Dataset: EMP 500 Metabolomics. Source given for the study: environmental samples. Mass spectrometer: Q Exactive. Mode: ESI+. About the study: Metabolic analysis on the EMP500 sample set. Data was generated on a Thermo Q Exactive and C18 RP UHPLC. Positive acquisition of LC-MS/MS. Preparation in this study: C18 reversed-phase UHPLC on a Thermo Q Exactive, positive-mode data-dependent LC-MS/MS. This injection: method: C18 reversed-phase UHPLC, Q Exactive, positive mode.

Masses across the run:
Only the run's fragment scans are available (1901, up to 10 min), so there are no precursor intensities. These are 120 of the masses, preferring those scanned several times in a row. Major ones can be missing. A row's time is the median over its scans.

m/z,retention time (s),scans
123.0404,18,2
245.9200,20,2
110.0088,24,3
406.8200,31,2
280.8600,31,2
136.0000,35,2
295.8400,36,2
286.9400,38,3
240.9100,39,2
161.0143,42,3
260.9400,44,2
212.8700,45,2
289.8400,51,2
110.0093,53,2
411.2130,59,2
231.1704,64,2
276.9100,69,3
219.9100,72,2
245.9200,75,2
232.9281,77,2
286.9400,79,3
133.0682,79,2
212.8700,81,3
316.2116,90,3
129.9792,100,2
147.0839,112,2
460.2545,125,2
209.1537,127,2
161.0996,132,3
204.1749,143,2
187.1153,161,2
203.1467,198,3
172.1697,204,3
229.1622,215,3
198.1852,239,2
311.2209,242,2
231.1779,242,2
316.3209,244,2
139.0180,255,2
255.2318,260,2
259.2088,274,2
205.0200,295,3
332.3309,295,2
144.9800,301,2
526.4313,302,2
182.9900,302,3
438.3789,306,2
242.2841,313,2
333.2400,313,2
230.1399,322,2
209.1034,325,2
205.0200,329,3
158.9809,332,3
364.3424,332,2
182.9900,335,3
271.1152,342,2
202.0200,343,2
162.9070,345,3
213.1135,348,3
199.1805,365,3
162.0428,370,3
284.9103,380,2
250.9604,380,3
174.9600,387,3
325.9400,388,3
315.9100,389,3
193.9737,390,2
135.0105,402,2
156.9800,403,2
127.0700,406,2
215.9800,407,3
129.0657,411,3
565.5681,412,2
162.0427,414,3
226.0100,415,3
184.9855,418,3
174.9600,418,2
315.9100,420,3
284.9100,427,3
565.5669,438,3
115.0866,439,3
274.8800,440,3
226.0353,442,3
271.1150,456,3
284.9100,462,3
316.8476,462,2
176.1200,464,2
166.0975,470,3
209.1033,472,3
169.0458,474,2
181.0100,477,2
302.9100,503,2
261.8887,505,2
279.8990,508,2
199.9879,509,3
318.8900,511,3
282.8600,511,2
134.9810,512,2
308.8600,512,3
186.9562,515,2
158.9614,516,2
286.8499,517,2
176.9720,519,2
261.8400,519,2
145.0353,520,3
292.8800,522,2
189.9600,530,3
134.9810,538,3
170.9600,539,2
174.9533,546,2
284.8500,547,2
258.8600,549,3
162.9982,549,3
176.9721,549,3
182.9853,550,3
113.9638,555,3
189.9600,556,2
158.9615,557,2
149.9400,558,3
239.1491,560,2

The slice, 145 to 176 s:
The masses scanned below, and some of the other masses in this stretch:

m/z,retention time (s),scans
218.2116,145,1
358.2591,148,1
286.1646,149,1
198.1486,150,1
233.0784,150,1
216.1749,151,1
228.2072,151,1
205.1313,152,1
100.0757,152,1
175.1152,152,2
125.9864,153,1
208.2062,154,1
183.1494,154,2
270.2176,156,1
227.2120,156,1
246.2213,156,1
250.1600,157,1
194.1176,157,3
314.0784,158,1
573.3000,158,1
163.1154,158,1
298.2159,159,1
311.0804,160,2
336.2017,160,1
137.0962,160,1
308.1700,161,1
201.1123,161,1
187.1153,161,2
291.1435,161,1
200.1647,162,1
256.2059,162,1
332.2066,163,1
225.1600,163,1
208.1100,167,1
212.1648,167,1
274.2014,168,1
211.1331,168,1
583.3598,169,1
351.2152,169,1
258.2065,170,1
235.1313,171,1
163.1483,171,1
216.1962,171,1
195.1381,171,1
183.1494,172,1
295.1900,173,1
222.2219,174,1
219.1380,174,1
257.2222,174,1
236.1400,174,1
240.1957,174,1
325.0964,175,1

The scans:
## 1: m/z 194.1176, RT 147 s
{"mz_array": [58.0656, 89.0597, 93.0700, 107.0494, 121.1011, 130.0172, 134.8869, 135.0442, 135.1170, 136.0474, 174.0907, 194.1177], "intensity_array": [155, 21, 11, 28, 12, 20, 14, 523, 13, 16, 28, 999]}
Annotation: C11H16NO2+; most likely C11H16NO2 as [M]+. No structure assigned. Confidence 0.87.
Peak assignments:
58.0656 = C3H8N+
107.0494 = C7H7O+
135.0442 = C8H7O2+
194.1177 = C11H16NO2+ precursor
Possible structures for C11H16NO2 [M]+ (probability):
(4-carboxyphenyl)methyl-trimethylazanium, C[N+](C)(C)Cc1ccc(C(=O)O)cc1 (0.57)
(3-carboxyphenyl)methyl-trimethylazanium, C[N+](C)(C)Cc1cccc(C(=O)O)c1 (0.06)
something else (0.37)

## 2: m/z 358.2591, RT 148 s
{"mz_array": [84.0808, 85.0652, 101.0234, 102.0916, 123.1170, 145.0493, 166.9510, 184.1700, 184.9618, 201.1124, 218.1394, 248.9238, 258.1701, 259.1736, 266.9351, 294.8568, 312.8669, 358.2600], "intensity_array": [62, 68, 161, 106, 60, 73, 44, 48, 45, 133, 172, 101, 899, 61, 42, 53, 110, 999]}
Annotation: C19H36NO5+; most likely C19H35NO5 as [M+H]+. No structure assigned. Confidence 0.96.
Peak assignments:
84.0808 = C5H10N+
85.0652 = C5H9O+
101.0234 = C4H5O3+
102.0916 = C5H12NO+
123.1170 = C9H15+
145.0493 = C6H9O4+
184.1700 = C11H22NO+
201.1124 = C10H17O4+
218.1394 = C10H20NO4+
258.1701 = C13H24NO4+
358.2600 = C19H36NO5+ precursor
Possible structures for C19H35NO5 [M+H]+ (probability):
CCCCOC(=O)CCC(=O)OCCN1C(C)(C)CC(O)CC1(C)C (in silico) (0.20)
CC(C)COC(=O)CCC(=O)OCCN1C(C)(C)CC(O)CC1(C)C (in silico) (0.03)
something else (0.77)

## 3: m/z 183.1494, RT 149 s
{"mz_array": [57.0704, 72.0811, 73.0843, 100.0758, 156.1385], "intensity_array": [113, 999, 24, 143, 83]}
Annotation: The ion is C10H19N2O+. Confidence 1.00.
Peak assignments:
57.0704 = C4H9+
72.0811 = C4H10N+
100.0758 = C5H10NO+
156.1385 = C9H18NO+

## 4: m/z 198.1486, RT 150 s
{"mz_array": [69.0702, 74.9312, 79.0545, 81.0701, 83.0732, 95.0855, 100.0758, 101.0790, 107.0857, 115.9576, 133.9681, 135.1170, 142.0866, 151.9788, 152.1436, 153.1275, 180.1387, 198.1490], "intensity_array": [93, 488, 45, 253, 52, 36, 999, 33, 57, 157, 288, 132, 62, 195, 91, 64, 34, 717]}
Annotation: The ion is C11H20NO2+. A better scan would help confirm this. Confidence 0.93.
Peak assignments:
69.0702 = C5H9+
79.0545 = C6H7+
81.0701 = C6H9+
100.0758 = C5H10NO+
107.0857 = C8H11+
135.1170 = C10H15+
142.0866 = C7H12NO2+
152.1436 = C10H18N+
153.1275 = C10H17O+
198.1490 = C11H20NO2+ precursor

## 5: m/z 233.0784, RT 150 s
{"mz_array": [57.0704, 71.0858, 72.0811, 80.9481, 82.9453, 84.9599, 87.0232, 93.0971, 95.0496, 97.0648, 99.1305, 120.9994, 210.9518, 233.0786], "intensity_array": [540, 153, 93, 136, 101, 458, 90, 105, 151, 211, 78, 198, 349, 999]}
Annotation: C11H14NaO4+; most likely C11H14O4 as [M+Na]+. No structure assigned.

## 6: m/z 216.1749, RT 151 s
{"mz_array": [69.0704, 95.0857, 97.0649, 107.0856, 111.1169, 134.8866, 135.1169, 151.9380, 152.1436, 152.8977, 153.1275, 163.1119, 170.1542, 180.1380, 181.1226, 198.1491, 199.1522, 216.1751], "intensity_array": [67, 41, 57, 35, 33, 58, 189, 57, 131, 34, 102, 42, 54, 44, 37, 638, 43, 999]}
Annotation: Best ion formula, uncertain: C15H22N+. A better scan would help confirm this.

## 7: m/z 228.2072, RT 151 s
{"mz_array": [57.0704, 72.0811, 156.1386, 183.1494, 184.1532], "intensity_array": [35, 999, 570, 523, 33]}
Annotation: The ion is C12H26N3O+. Confidence 0.92.
Peak assignments:
72.0811 = C4H10N+
156.1386 = C9H18NO+
183.1494 = C10H19N2O+

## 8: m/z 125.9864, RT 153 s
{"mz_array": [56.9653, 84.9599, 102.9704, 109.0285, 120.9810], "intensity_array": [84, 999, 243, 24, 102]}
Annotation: Likely calcium adduct ion: CaC3H4NO2+. Confidence 0.65.

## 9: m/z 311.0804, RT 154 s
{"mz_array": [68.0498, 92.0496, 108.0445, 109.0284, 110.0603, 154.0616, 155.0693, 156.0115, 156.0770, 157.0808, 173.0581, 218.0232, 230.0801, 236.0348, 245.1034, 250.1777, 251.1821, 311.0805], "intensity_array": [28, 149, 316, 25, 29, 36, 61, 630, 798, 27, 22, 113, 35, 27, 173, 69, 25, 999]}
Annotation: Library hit: Sulfadimethoxine; C12H14N4O4S; [M+H]+; COc1cc(NS(=O)(=O)c2ccc(N)cc2)nc(OC)n1. The isomer Sulfadoxine (COc1ncnc(NS(=O)(=O)c2ccc(N)cc2)c1OC) fits about as well. (Benzene and substituted derivatives).
Peak assignments:
92.0496 = C6H6N+
108.0445 = C6H6NO+
110.0603 = C6H8NO+
154.0616 = C6H8N3O2+
156.0115 = C6H6NO2S+
156.0770 = C6H10N3O2+
218.0232 = C6H8N3O4S+
245.1034 = C12H13N4O2+
311.0805 = C12H15N4O4S+ precursor

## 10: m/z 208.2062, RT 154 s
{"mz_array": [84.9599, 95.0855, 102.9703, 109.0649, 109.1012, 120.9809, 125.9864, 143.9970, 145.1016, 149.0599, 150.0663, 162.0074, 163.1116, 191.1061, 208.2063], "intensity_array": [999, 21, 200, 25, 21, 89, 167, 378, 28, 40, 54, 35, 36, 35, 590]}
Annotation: Best ion formula, uncertain: C14H26N+. Another ion of the same compound would help confirm this. Much of the strong signal is not assigned to this ion.

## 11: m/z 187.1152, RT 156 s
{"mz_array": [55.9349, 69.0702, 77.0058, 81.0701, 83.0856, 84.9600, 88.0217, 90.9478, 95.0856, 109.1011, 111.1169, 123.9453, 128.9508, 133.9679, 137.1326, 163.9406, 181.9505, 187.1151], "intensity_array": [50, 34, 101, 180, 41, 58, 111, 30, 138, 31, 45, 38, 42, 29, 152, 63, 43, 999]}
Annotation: The ion is C10H19OS+. Confidence 0.99.
Peak assignments:
69.0702 = C5H9+
77.0058 = C2H5OS+
81.0701 = C6H9+
83.0856 = C6H11+
95.0856 = C7H11+
109.1011 = C8H13+
111.1169 = C8H15+
137.1326 = C10H17+
187.1151 = C10H19OS+ precursor

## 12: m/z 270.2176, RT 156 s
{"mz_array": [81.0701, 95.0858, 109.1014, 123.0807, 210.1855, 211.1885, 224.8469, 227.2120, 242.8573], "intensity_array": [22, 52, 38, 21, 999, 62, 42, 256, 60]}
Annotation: C14H28N3O2+; most likely C14H27N3O2 as [M+H]+. No structure assigned. Confidence 0.88.
Peak assignments:
95.0858 = C7H11+
210.1855 = C13H24NO+
227.2120 = C13H27N2O+

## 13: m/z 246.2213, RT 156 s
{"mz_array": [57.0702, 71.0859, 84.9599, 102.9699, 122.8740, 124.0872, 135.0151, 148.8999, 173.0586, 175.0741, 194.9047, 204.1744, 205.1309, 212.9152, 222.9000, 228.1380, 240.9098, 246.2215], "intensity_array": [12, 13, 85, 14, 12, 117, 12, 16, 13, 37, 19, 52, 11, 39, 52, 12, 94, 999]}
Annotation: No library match. No formula scored well. Neutral losses: C3H6 to 204.1744. Low-mass fragments fit 71.0859 C5H11+, 57.0702 C4H9+.

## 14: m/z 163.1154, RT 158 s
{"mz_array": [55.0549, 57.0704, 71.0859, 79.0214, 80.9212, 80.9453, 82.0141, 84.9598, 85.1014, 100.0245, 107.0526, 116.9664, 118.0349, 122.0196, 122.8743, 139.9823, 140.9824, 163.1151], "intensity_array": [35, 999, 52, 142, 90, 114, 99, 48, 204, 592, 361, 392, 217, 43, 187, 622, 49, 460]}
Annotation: Best ion formula, uncertain: C8H19OS+.

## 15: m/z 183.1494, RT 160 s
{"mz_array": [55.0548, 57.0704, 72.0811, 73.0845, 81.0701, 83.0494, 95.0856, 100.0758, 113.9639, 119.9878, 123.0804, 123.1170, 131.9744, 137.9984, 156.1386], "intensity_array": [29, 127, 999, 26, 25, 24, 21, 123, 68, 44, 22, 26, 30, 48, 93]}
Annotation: The ion is C10H19N2O+. Confidence 1.00.
Peak assignments:
57.0704 = C4H9+
72.0811 = C4H10N+
100.0758 = C5H10NO+
156.1386 = C9H18NO+

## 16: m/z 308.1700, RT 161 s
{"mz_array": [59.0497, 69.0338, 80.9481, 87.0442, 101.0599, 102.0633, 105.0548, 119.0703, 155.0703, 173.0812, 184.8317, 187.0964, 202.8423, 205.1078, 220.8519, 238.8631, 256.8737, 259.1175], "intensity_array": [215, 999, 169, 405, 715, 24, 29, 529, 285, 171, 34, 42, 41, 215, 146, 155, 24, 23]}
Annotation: C13H26NO7+; most likely C13H22O7 as [M+NH4]+. No structure assigned. Confidence 0.99. Class: Carboxylic acids and derivatives.
Peak assignments:
59.0497 = C3H7O+
69.0338 = C4H5O+
87.0442 = C4H7O2+
101.0599 = C5H9O2+
119.0703 = C5H11O3+
155.0703 = C8H11O3+
173.0812 = C8H13O4+
187.0964 = C9H15O4+
205.1078 = C9H17O5+
Possible structures for C13H22O7 [M+NH4]+ (probability):
COC(=O)CC(C)OC(=O)CC(C)OC(=O)CC(C)O (0.46)
something else (0.54)

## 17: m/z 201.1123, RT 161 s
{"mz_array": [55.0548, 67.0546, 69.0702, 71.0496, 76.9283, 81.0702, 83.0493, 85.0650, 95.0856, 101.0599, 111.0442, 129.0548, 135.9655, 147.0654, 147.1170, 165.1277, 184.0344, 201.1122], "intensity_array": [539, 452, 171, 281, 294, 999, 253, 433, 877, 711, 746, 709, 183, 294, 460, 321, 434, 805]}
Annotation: The ion is C10H17O4+. Confidence 1.00.
Peak assignments:
55.0548 = C4H7+
67.0546 = C5H7+
69.0702 = C5H9+
71.0496 = C4H7O+
81.0702 = C6H9+
83.0493 = C5H7O+
85.0650 = C5H9O+
95.0856 = C7H11+
101.0599 = C5H9O2+
111.0442 = C6H7O2+
129.0548 = C6H9O3+
147.0654 = C6H11O4+
201.1122 = C10H17O4+ precursor

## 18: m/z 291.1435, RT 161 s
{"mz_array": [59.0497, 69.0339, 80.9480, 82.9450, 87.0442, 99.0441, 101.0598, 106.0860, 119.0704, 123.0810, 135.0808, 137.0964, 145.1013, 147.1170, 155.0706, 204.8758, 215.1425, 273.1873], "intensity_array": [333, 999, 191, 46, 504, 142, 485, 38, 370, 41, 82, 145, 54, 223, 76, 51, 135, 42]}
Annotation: Comes out with scan 16, and together they fit one molecule, C13H22O7, as [M+NH4]+ there and [M+H]+ here. Tentatively COC(=O)CC(C)OC(=O)CC(C)OC(=O)CC(C)O (C13H22O7, [M+H]+). Confidence 0.51. Class: Carboxylic acids and derivatives.
Peak assignments:
59.0497 = C3H7O+
69.0339 = C4H5O+
87.0442 = C4H7O2+
99.0441 = C5H7O2+
101.0598 = C5H9O2+
119.0704 = C5H11O3+
123.0810 = C8H11O+
135.0808 = C9H11O+
137.0964 = C9H13O+
145.1013 = C11H13+
147.1170 = C11H15+
155.0706 = C8H11O3+
Possible structures for C13H22O7 [M+H]+ (probability):
COC(=O)CC(C)OC(=O)CC(C)OC(=O)CC(C)O (0.51)
3-[3-(4-hydroxybutanoyloxy)pentanoyloxy]butanoic acid, CCC(CC(=O)OC(C)CC(=O)O)OC(=O)CCCO (0.04)
something else (0.45)

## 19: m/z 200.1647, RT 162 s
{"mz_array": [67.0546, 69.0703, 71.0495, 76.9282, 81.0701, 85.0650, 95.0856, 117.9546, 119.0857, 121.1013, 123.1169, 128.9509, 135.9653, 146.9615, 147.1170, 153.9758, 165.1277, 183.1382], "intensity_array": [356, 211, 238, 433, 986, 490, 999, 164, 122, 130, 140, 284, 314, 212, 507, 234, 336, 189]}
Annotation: The ion is C11H22NO2+. Confidence 0.96.
Peak assignments:
67.0546 = C5H7+
69.0703 = C5H9+
71.0495 = C4H7O+
81.0701 = C6H9+
85.0650 = C5H9O+
95.0856 = C7H11+
119.0857 = C9H11+
121.1013 = C9H13+
123.1169 = C9H15+
147.1170 = C11H15+
165.1277 = C11H17O+
183.1382 = C11H19O2+

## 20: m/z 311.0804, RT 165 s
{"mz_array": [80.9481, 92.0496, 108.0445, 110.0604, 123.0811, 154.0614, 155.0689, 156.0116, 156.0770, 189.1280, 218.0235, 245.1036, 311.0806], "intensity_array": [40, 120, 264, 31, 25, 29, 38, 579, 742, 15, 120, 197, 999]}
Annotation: [M+H]+, C12H14N4O4S, COc1cc(NS(=O)(=O)c2ccc(N)cc2)nc(OC)n1, Sulfadimethoxine [level 2] Regioisomers cannot be ruled out by MS2. Belongs to Benzene and substituted derivatives.
Peak assignments:
92.0496 = C6H6N+
108.0445 = C6H6NO+
110.0604 = C6H8NO+
154.0614 = C6H8N3O2+
156.0116 = C6H6NO2S+
156.0770 = C6H10N3O2+
218.0235 = C6H8N3O4S+
245.1036 = C12H13N4O2+
311.0806 = C12H15N4O4S+ precursor

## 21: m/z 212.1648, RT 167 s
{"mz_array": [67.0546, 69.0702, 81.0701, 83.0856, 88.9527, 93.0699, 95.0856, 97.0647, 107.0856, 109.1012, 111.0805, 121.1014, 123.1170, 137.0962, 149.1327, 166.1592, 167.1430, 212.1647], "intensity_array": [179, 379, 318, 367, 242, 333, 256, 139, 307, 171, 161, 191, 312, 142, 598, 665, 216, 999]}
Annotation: The ion is C12H22NO2+. Confidence 1.00.
Peak assignments:
67.0546 = C5H7+
69.0702 = C5H9+
81.0701 = C6H9+
83.0856 = C6H11+
93.0699 = C7H9+
95.0856 = C7H11+
97.0647 = C6H9O+
107.0856 = C8H11+
109.1012 = C8H13+
111.0805 = C7H11O+
121.1014 = C9H13+
123.1170 = C9H15+
137.0962 = C9H13O+
149.1327 = C11H17+
166.1592 = C11H20N+
167.1430 = C11H19O+
212.1647 = C12H22NO2+ precursor

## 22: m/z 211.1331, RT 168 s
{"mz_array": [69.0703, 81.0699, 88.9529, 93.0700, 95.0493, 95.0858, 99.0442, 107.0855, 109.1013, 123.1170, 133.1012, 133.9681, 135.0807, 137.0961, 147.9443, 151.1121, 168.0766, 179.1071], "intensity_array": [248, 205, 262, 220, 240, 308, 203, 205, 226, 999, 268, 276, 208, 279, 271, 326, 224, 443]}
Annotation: The ion is C12H19O3+. Confidence 1.00.
Peak assignments:
69.0703 = C5H9+
81.0699 = C6H9+
93.0700 = C7H9+
95.0493 = C6H7O+
95.0858 = C7H11+
99.0442 = C5H7O2+
107.0855 = C8H11+
109.1013 = C8H13+
123.1170 = C9H15+
133.1012 = C10H13+
135.0807 = C9H11O+
137.0961 = C9H13O+
151.1121 = C10H15O+
179.1071 = C11H15O2+

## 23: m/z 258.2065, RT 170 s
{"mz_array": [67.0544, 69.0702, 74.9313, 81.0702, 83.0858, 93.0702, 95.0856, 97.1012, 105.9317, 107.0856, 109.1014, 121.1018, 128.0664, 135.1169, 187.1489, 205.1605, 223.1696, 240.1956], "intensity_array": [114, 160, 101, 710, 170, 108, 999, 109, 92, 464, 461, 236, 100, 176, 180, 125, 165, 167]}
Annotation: The ion is C14H28NO3+. Confidence 1.00.
Peak assignments:
67.0544 = C5H7+
69.0702 = C5H9+
81.0702 = C6H9+
83.0858 = C6H11+
93.0702 = C7H9+
95.0856 = C7H11+
97.1012 = C7H13+
107.0856 = C8H11+
109.1014 = C8H13+
121.1018 = C9H13+
135.1169 = C10H15+
187.1489 = C14H19+
223.1696 = C14H23O2+
240.1956 = C14H26NO2+

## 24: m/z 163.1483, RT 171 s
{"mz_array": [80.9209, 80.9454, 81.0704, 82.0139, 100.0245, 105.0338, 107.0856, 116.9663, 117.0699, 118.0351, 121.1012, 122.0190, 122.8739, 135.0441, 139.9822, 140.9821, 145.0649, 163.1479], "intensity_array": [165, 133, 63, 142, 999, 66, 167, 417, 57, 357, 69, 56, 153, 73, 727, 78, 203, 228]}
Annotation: The ion is C12H19+. A better scan would help confirm this. Much of the strong signal is not assigned to this ion.

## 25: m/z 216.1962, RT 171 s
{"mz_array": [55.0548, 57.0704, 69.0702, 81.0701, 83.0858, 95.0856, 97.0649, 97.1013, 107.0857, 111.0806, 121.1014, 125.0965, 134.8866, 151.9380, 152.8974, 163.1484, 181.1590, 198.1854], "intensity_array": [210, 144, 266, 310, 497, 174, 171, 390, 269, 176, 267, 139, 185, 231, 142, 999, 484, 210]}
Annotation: The ion is C12H26NO2+. Confidence 1.00.
Peak assignments:
55.0548 = C4H7+
57.0704 = C4H9+
69.0702 = C5H9+
81.0701 = C6H9+
83.0858 = C6H11+
95.0856 = C7H11+
97.0649 = C6H9O+
97.1013 = C7H13+
107.0857 = C8H11+
111.0806 = C7H11O+
121.1014 = C9H13+
163.1484 = C12H19+
181.1590 = C12H21O+
198.1854 = C12H24NO+

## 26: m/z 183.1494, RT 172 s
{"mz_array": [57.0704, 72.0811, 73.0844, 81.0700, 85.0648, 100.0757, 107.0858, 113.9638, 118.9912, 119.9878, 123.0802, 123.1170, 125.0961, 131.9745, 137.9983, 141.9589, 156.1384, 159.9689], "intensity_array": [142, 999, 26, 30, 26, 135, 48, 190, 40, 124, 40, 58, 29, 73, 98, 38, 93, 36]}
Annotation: C10H19N2O+; most likely C10H18N2O as [M+H]+. No structure assigned. Confidence 0.93.
Peak assignments:
57.0704 = C4H9+
72.0811 = C4H10N+
100.0757 = C5H10NO+
107.0858 = C8H11+
123.0802 = C8H11O+
123.1170 = C9H15+
156.1384 = C9H18NO+

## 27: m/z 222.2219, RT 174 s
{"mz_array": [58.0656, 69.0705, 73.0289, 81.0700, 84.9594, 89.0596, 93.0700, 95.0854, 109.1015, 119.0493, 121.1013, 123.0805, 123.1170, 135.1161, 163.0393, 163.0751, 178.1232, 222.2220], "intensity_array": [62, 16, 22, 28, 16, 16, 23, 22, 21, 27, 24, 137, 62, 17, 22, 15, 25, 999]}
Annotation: Best ion formula, uncertain: C15H28N+. Confidence 0.70.
Peak assignments:
58.0656 = C3H8N+
69.0705 = C5H9+
81.0700 = C6H9+
93.0700 = C7H9+
95.0854 = C7H11+
109.1015 = C8H13+
121.1013 = C9H13+
123.1170 = C9H15+
135.1161 = C10H15+
222.2220 = C15H28N+ precursor
Possible structures for C15H27N [M+H]+ (probability):
halichonadin F, CC1CCC2C1C1C(CCC2(C)N)C1(C)C (0.09)
C=C(C)C1CCC2(C)CCCC(C)(N)C2C1 (0.06)
something else (0.85)

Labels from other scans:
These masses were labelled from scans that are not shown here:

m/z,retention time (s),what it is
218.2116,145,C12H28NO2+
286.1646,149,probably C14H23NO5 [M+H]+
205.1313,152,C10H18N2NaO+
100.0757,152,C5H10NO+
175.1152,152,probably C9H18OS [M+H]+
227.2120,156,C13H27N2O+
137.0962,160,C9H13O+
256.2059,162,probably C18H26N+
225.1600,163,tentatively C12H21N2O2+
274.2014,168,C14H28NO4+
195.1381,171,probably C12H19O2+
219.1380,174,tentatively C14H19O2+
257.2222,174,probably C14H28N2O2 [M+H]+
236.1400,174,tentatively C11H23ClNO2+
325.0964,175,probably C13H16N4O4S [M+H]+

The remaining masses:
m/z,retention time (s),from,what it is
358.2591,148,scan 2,probably C19H35NO5 [M+H]+
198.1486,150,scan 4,probably C11H20NO2+
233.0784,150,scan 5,probably C11H14O4 [M+Na]+
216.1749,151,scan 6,tentatively C15H22N+
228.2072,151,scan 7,C12H26N3O+
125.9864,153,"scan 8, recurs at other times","probably a calcium adduct ion (perhaps background, or a peak's tail)"
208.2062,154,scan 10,tentatively C14H26N+ (the spectrum may be mixed)
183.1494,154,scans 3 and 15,C10H19N2O+
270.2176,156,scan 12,probably C14H27N3O2 [M+H]+
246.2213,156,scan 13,unlabelled
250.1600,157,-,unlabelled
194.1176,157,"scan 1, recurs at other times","probably C11H16NO2 [M]+ (perhaps background, or a peak's tail)"
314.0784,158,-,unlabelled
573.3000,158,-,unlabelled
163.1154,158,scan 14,tentatively C8H19OS+
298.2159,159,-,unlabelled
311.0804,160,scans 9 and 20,"putatively Sulfadimethoxine or an isomer, C12H14N4O4S [M+H]+, often an added standard"
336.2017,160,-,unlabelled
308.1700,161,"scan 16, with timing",probably [M+NH4]+ of the molecule that gives 291.1435 (tentatively COC(=O)CC(C)OC(=O)CC(C)OC(=O)CC(C)O)
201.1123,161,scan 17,C10H17O4+
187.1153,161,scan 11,C10H19OS+
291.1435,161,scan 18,"tentatively COC(=O)CC(C)OC(=O)CC(C)OC(=O)CC(C)O, C13H22O7 [M+H]+"
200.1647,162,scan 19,C11H22NO2+
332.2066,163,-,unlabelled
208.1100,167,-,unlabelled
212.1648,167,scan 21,C12H22NO2+
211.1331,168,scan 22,C12H19O3+
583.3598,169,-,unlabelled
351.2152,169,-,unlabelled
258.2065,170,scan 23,C14H28NO3+
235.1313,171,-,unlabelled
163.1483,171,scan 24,probably C12H19+ (the spectrum may be mixed)
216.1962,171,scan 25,C12H26NO2+
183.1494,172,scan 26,probably C10H18N2O [M+H]+
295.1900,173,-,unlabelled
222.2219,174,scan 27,tentatively C15H28N+
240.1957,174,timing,probably [M+H-NH3]+ of the molecule that gives 257.2222 (C14H28N2O2)

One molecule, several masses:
- At 161 s, 2 masses probably come from one molecule, tentatively COC(=O)CC(C)OC(=O)CC(C)OC(=O)CC(C)O (C13H22O7): 291.1435 [M+H]+ and 308.1700 [M+NH4]+.
- At 174 s, 2 masses probably come from one molecule, C14H28N2O2: 257.2222 [M+H]+ and 240.1957 [M+H-NH3]+.